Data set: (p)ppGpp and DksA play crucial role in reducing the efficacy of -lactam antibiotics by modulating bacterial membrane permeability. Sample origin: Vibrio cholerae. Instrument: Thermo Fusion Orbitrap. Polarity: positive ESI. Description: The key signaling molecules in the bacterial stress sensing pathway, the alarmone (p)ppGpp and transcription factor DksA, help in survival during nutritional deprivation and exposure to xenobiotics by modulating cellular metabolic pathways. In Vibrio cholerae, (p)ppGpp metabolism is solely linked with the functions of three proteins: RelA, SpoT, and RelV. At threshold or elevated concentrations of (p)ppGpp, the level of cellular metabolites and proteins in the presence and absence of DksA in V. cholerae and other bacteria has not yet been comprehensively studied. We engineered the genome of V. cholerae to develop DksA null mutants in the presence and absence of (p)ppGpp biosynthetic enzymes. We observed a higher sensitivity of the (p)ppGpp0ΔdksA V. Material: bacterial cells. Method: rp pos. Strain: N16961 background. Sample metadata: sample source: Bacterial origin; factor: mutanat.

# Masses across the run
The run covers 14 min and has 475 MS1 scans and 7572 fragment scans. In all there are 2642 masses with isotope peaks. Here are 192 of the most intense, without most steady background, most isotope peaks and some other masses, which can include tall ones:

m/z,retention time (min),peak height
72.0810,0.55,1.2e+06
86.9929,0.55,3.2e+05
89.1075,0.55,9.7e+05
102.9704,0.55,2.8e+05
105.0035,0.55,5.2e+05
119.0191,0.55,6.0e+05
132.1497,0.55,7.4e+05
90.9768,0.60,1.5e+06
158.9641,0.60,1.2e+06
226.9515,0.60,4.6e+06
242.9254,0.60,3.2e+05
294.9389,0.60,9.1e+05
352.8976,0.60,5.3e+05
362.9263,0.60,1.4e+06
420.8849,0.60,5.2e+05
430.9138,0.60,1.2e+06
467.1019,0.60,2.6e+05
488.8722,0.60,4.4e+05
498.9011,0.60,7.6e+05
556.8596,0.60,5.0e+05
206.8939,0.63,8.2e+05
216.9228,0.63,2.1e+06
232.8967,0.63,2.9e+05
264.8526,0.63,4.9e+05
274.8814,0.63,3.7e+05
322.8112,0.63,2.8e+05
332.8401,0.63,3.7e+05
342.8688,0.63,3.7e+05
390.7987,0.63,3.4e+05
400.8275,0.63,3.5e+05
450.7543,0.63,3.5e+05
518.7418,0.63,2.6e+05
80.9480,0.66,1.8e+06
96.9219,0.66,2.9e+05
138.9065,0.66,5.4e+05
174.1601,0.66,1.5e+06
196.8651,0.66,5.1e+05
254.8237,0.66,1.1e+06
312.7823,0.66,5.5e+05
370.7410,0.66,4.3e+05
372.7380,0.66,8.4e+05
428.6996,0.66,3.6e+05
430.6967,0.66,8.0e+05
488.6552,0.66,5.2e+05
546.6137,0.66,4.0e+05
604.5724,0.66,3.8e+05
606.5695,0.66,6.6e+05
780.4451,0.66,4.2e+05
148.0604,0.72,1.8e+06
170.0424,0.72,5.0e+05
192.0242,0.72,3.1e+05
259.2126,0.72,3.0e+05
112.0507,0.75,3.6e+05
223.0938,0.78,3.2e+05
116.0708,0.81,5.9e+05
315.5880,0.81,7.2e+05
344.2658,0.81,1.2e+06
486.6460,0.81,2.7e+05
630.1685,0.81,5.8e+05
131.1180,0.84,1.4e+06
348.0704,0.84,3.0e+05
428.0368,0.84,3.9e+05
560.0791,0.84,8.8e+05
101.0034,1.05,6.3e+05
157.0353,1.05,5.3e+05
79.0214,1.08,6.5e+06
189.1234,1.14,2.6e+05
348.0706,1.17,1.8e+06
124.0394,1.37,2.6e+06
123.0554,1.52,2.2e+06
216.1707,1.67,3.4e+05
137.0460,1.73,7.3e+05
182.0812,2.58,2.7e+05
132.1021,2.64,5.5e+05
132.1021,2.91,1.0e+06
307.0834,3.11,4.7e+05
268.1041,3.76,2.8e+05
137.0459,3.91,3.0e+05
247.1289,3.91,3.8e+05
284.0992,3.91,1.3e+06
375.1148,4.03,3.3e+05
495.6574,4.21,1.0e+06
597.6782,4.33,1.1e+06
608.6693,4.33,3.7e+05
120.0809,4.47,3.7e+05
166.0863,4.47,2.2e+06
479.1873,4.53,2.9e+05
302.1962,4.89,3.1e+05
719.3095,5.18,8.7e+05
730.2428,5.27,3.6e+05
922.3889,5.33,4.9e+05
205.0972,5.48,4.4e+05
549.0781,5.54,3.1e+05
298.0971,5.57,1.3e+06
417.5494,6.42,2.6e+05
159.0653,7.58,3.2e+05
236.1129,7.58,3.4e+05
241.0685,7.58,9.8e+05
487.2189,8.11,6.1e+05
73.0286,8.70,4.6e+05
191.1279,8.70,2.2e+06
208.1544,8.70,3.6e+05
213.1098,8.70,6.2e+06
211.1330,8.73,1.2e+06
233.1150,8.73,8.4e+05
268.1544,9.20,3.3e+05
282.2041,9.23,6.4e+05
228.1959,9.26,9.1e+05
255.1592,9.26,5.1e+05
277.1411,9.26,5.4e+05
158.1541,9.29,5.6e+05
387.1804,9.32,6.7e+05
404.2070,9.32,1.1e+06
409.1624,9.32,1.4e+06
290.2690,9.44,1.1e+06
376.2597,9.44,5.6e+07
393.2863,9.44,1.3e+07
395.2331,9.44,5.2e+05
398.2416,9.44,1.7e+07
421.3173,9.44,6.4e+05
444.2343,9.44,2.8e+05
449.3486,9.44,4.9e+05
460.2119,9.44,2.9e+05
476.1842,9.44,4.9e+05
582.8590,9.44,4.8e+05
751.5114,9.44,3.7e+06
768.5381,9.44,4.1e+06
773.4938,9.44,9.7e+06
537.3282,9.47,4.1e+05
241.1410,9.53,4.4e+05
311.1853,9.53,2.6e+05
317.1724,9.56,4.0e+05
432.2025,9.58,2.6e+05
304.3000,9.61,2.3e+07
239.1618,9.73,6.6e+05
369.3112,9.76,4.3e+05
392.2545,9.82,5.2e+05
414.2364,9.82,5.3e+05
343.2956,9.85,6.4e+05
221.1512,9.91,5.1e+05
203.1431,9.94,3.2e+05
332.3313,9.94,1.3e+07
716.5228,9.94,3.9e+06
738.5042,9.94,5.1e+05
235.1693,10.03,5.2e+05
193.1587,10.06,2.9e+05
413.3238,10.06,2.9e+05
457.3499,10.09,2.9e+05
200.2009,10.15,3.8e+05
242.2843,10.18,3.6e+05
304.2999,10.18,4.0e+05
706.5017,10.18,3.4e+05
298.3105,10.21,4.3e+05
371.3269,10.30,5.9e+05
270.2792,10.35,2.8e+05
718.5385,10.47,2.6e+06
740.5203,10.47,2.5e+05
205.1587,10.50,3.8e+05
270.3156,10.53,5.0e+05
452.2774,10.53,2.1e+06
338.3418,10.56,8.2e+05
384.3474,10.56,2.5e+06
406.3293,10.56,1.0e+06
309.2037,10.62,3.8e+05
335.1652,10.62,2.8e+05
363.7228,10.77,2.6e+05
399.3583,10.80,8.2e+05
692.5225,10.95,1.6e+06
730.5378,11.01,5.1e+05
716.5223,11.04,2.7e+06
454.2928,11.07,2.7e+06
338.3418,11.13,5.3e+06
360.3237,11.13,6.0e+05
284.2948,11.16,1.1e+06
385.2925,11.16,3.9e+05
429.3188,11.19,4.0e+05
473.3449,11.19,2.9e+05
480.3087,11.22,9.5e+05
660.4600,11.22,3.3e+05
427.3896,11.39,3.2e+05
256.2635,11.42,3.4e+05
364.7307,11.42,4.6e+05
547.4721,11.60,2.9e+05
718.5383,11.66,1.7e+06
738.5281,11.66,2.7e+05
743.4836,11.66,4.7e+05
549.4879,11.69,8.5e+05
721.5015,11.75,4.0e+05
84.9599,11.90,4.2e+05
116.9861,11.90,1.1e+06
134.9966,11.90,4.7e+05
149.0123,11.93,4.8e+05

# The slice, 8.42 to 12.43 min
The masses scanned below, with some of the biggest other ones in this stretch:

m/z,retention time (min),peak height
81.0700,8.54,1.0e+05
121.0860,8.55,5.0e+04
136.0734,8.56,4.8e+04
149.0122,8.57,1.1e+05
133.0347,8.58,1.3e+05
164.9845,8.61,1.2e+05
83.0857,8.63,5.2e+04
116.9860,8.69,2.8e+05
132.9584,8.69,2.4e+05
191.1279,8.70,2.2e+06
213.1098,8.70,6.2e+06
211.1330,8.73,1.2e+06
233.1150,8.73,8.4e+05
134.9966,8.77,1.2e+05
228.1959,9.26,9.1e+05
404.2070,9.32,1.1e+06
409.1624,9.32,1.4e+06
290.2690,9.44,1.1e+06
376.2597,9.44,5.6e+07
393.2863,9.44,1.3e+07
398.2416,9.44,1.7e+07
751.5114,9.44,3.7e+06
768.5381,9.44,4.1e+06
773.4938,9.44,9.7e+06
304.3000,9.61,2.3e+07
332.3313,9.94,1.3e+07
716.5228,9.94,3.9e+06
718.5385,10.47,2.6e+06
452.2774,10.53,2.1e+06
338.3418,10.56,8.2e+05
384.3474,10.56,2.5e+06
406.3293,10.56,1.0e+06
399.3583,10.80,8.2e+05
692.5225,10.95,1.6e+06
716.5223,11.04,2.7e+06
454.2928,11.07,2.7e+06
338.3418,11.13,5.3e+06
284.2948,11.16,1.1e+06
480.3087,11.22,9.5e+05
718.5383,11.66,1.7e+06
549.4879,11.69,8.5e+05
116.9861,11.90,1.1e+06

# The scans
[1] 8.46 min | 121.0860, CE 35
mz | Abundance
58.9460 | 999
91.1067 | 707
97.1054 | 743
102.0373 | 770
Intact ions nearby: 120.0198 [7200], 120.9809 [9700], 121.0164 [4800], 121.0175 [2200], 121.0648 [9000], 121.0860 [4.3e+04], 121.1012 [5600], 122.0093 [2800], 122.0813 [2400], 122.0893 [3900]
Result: Best ion formula, uncertain: C5H13O3+. Much of the strong signal is not assigned to this ion.

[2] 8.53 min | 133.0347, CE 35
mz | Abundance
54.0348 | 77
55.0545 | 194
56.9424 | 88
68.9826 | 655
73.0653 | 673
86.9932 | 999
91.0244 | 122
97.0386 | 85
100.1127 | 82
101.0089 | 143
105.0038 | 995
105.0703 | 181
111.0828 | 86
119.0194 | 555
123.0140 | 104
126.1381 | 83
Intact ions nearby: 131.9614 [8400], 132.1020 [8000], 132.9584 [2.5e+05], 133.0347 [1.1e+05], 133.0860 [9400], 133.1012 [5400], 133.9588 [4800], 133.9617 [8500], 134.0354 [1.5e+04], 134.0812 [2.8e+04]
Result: Likely magnesium adduct ion: MgC3H9O4+. (p = 0.97) The spectrum may be mixed.

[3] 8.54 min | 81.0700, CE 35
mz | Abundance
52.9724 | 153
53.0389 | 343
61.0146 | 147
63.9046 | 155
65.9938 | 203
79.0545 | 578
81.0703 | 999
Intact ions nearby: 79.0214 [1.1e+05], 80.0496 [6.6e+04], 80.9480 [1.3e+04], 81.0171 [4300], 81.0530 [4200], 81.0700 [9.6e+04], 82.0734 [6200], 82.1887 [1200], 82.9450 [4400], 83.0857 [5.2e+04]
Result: Ion formula C6H9+; adduct and structure open. A better scan would help confirm this.

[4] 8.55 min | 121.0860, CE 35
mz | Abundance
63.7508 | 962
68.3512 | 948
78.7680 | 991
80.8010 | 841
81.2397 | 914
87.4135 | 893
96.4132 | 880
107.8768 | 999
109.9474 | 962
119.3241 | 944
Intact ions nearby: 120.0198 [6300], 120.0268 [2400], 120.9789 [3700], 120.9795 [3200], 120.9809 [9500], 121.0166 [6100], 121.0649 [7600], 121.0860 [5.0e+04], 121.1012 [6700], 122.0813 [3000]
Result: Ion formula C5H13O3+; adduct and structure open. This ion alone may not settle the call. Much of the strong signal is not assigned to this ion.

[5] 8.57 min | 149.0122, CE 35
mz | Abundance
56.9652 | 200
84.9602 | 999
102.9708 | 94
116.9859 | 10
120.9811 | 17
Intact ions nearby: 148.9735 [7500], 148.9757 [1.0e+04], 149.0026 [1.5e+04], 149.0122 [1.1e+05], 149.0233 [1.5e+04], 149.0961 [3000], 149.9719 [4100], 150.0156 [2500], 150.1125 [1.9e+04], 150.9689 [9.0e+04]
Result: Likely calcium adduct ion: CaC3H9O4+. (p = 0.96)

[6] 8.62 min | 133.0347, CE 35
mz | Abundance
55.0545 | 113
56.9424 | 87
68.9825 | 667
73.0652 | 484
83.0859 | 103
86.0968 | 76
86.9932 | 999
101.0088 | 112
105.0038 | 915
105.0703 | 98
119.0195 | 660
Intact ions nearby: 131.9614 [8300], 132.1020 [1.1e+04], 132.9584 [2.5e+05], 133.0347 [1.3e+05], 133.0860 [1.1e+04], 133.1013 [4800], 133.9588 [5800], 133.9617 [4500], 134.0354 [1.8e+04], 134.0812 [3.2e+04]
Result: Likely magnesium adduct ion: MgC3H9O4+. (p = 0.97) The spectrum may be mixed.

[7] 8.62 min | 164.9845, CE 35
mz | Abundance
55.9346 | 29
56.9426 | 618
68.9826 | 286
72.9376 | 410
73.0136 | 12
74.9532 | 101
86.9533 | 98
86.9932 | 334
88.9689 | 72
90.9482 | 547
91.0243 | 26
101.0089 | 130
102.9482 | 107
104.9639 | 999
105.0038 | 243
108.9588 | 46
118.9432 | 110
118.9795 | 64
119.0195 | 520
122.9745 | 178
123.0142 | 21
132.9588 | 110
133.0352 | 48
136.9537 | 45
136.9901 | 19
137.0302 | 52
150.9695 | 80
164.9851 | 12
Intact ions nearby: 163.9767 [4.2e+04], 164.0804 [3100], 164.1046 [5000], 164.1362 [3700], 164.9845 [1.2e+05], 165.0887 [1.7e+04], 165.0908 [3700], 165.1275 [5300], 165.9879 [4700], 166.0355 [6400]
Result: Reads as inorganic or metal-containing ion. (p = 0.80)

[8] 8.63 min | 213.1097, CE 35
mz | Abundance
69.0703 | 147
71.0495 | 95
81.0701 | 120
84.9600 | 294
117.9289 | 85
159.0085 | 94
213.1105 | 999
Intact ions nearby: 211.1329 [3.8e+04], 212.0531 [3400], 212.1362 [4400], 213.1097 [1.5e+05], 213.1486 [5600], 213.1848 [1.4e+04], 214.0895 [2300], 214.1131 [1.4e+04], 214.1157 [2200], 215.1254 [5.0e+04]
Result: Ion formula C9H18NaO4+; adduct and structure open. This ion alone may not settle the call.

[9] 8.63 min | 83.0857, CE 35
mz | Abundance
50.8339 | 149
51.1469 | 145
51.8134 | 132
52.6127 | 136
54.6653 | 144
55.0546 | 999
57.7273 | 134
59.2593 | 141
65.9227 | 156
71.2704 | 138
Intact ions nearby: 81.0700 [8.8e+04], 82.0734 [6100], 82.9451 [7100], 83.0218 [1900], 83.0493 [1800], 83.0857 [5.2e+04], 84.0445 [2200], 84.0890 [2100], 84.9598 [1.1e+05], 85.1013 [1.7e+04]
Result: Ion formula C6H11+; adduct and structure open. A better scan would help confirm this. Much of the strong signal is not assigned to this ion.

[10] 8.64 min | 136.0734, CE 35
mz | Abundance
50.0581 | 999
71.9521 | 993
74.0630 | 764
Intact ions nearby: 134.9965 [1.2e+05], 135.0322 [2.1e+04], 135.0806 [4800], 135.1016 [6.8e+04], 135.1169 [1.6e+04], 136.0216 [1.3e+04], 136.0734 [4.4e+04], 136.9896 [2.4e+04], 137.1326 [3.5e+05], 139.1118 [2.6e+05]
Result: Ion formula C6H11NNaO+; adduct and structure open. This ion alone may not settle the call.

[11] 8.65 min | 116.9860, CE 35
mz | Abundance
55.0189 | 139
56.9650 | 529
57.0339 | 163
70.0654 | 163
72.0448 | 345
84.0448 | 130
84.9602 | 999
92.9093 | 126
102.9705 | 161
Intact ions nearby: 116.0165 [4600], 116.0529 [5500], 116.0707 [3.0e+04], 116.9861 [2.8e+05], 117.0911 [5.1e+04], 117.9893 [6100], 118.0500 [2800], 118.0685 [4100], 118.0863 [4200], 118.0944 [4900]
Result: Reads as inorganic or metal-containing ion. A better scan would help confirm this. (p = 0.78)

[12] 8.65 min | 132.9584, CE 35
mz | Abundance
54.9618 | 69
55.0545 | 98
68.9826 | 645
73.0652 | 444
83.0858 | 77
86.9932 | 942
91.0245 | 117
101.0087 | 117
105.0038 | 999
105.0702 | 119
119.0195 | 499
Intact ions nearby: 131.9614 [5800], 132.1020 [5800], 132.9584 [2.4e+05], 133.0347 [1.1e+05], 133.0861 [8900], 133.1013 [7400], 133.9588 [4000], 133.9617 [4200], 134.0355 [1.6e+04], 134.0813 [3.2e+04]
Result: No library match. No confident formula.

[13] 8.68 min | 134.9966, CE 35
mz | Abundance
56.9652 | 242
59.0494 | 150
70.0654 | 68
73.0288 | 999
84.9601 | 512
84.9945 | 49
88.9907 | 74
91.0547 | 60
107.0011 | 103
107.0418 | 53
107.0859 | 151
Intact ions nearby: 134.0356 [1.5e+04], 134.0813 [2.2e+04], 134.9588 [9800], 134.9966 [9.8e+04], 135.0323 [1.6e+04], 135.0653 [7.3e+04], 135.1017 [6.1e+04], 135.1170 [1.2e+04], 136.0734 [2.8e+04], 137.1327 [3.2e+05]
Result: Reads as metal adduct ion. A better scan would help confirm this. (p = 0.83) The spectrum may be mixed.

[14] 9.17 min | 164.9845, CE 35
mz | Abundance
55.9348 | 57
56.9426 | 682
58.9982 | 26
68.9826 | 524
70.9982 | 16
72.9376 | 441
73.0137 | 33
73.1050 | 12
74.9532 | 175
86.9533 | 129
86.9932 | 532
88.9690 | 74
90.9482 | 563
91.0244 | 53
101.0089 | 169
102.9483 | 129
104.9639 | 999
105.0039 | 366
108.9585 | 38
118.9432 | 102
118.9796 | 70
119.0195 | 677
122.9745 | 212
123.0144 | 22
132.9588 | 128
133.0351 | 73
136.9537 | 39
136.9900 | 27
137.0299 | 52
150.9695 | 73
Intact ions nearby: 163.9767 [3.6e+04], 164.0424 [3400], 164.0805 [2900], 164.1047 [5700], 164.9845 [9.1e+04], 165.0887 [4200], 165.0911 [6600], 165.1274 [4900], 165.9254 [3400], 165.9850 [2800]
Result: Reads as inorganic or metal-containing ion. (p = 0.80)

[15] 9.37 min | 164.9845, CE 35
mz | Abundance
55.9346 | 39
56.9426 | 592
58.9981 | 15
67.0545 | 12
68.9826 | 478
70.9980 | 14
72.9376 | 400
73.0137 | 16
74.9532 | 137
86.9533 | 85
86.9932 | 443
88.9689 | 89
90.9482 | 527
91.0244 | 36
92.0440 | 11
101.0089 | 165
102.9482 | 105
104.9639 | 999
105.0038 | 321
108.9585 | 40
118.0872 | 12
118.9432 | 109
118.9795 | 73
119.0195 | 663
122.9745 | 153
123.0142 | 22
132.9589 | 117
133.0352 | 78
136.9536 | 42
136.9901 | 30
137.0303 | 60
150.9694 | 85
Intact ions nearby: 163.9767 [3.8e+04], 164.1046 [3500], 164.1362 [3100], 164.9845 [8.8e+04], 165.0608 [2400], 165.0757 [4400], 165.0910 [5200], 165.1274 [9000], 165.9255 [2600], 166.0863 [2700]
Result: Reads as inorganic or metal-containing ion. (p = 0.80)

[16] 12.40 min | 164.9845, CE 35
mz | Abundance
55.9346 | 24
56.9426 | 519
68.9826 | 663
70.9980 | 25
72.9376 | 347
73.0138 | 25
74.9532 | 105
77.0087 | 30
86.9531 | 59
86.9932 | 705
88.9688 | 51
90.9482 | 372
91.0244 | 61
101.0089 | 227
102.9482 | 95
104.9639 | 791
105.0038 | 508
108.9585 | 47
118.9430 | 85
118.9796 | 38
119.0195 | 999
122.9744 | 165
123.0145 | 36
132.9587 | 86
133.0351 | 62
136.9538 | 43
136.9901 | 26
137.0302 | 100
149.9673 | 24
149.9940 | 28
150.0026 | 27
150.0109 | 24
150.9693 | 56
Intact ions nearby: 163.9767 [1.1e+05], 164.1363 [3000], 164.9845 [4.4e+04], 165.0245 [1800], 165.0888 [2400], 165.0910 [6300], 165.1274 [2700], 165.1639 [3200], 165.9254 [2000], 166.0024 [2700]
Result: Reads as inorganic or metal-containing ion. (p = 0.80)

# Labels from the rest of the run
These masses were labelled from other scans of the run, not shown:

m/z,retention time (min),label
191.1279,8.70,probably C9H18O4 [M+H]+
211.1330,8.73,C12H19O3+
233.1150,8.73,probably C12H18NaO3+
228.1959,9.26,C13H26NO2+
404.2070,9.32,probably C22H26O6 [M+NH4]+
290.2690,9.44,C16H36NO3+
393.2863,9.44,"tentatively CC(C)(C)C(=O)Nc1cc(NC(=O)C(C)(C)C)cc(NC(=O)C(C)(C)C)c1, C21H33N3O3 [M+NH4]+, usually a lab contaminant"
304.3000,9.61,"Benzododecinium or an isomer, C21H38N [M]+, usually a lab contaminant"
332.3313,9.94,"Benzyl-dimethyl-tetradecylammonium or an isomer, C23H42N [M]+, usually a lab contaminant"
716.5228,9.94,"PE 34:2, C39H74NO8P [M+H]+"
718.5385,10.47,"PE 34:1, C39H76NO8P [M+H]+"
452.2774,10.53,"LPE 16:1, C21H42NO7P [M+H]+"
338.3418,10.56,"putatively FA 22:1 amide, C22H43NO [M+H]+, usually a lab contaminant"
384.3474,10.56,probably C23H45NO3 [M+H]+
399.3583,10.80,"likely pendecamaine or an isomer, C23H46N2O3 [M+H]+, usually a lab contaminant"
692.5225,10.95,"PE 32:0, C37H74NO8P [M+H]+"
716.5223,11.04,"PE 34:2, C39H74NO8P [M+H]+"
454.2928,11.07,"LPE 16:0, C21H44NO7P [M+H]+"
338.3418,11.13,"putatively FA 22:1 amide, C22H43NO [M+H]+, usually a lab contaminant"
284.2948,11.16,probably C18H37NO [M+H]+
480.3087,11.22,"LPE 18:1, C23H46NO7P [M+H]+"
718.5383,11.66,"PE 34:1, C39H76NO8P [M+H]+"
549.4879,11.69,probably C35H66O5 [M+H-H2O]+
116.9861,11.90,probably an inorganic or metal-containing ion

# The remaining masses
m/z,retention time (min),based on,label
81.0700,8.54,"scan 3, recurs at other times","probably C6H9+ (perhaps background, or a peak's tail)"
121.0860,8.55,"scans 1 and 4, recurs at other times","tentatively C5H13O3+ (the spectrum may be mixed) (perhaps background, or a peak's tail)"
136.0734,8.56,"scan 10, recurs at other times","probably C6H11NNaO+ (perhaps background, or a peak's tail)"
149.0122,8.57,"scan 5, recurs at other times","probably a calcium adduct ion (perhaps background, or a peak's tail)"
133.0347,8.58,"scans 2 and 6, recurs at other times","probably a magnesium adduct ion (perhaps background, or a peak's tail)"
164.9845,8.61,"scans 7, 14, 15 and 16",probably an inorganic or metal-containing ion
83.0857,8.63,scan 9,probably C6H11+ (the spectrum may be mixed)
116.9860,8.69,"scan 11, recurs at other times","probably an inorganic or metal-containing ion (perhaps background, or a peak's tail)"
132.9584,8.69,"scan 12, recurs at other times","unlabelled (perhaps background, or a peak's tail)"
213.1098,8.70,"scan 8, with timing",probably [M+Na]+ of the molecule that gives 191.1279 (C9H18O4)
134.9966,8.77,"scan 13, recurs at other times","probably a metal adduct ion (perhaps background, or a peak's tail)"
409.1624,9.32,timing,probably [M+Na]+ of the molecule that gives 404.2070 (C22H26O6)
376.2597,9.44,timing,"probably [M+H]+ of the molecule that gives 393.2863 (C21H33N3O3), usually a lab contaminant"
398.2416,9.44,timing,"probably [M+Na]+ of the molecule that gives 393.2863 (C21H33N3O3), usually a lab contaminant"
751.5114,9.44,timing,"probably [2M+H]+ of the molecule that gives 393.2863 (C21H33N3O3), usually a lab contaminant"
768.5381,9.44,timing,"probably [2M+NH4]+ of the molecule that gives 393.2863 (C21H33N3O3), usually a lab contaminant"
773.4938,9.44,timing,"probably [2M+Na]+ of the molecule that gives 393.2863 (C21H33N3O3), usually a lab contaminant"
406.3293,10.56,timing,probably [M+Na]+ of the molecule that gives 384.3474 (C23H45NO3)

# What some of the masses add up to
- At 8.70 min, 2 masses probably come from one molecule, C9H18O4: 191.1279 [M+H]+ and 213.1098 [M+Na]+.
- At 9.32 min, 2 masses probably come from one molecule, C22H26O6: 404.2070 [M+NH4]+ and 409.1624 [M+Na]+.
- At 9.44 min, 6 masses probably come from one molecule, tentatively CC(C)(C)C(=O)Nc1cc(NC(=O)C(C)(C)C)cc(NC(=O)C(C)(C)C)c1 (C21H33N3O3), usually a lab contaminant: 393.2863 [M+NH4]+, 376.2597 [M+H]+, 398.2416 [M+Na]+, 751.5114 [2M+H]+, 773.4938 [2M+Na]+ and 768.5381 [2M+NH4]+.
- At 10.56 min, 2 masses probably come from one molecule, C23H45NO3: 384.3474 [M+H]+ and 406.3293 [M+Na]+.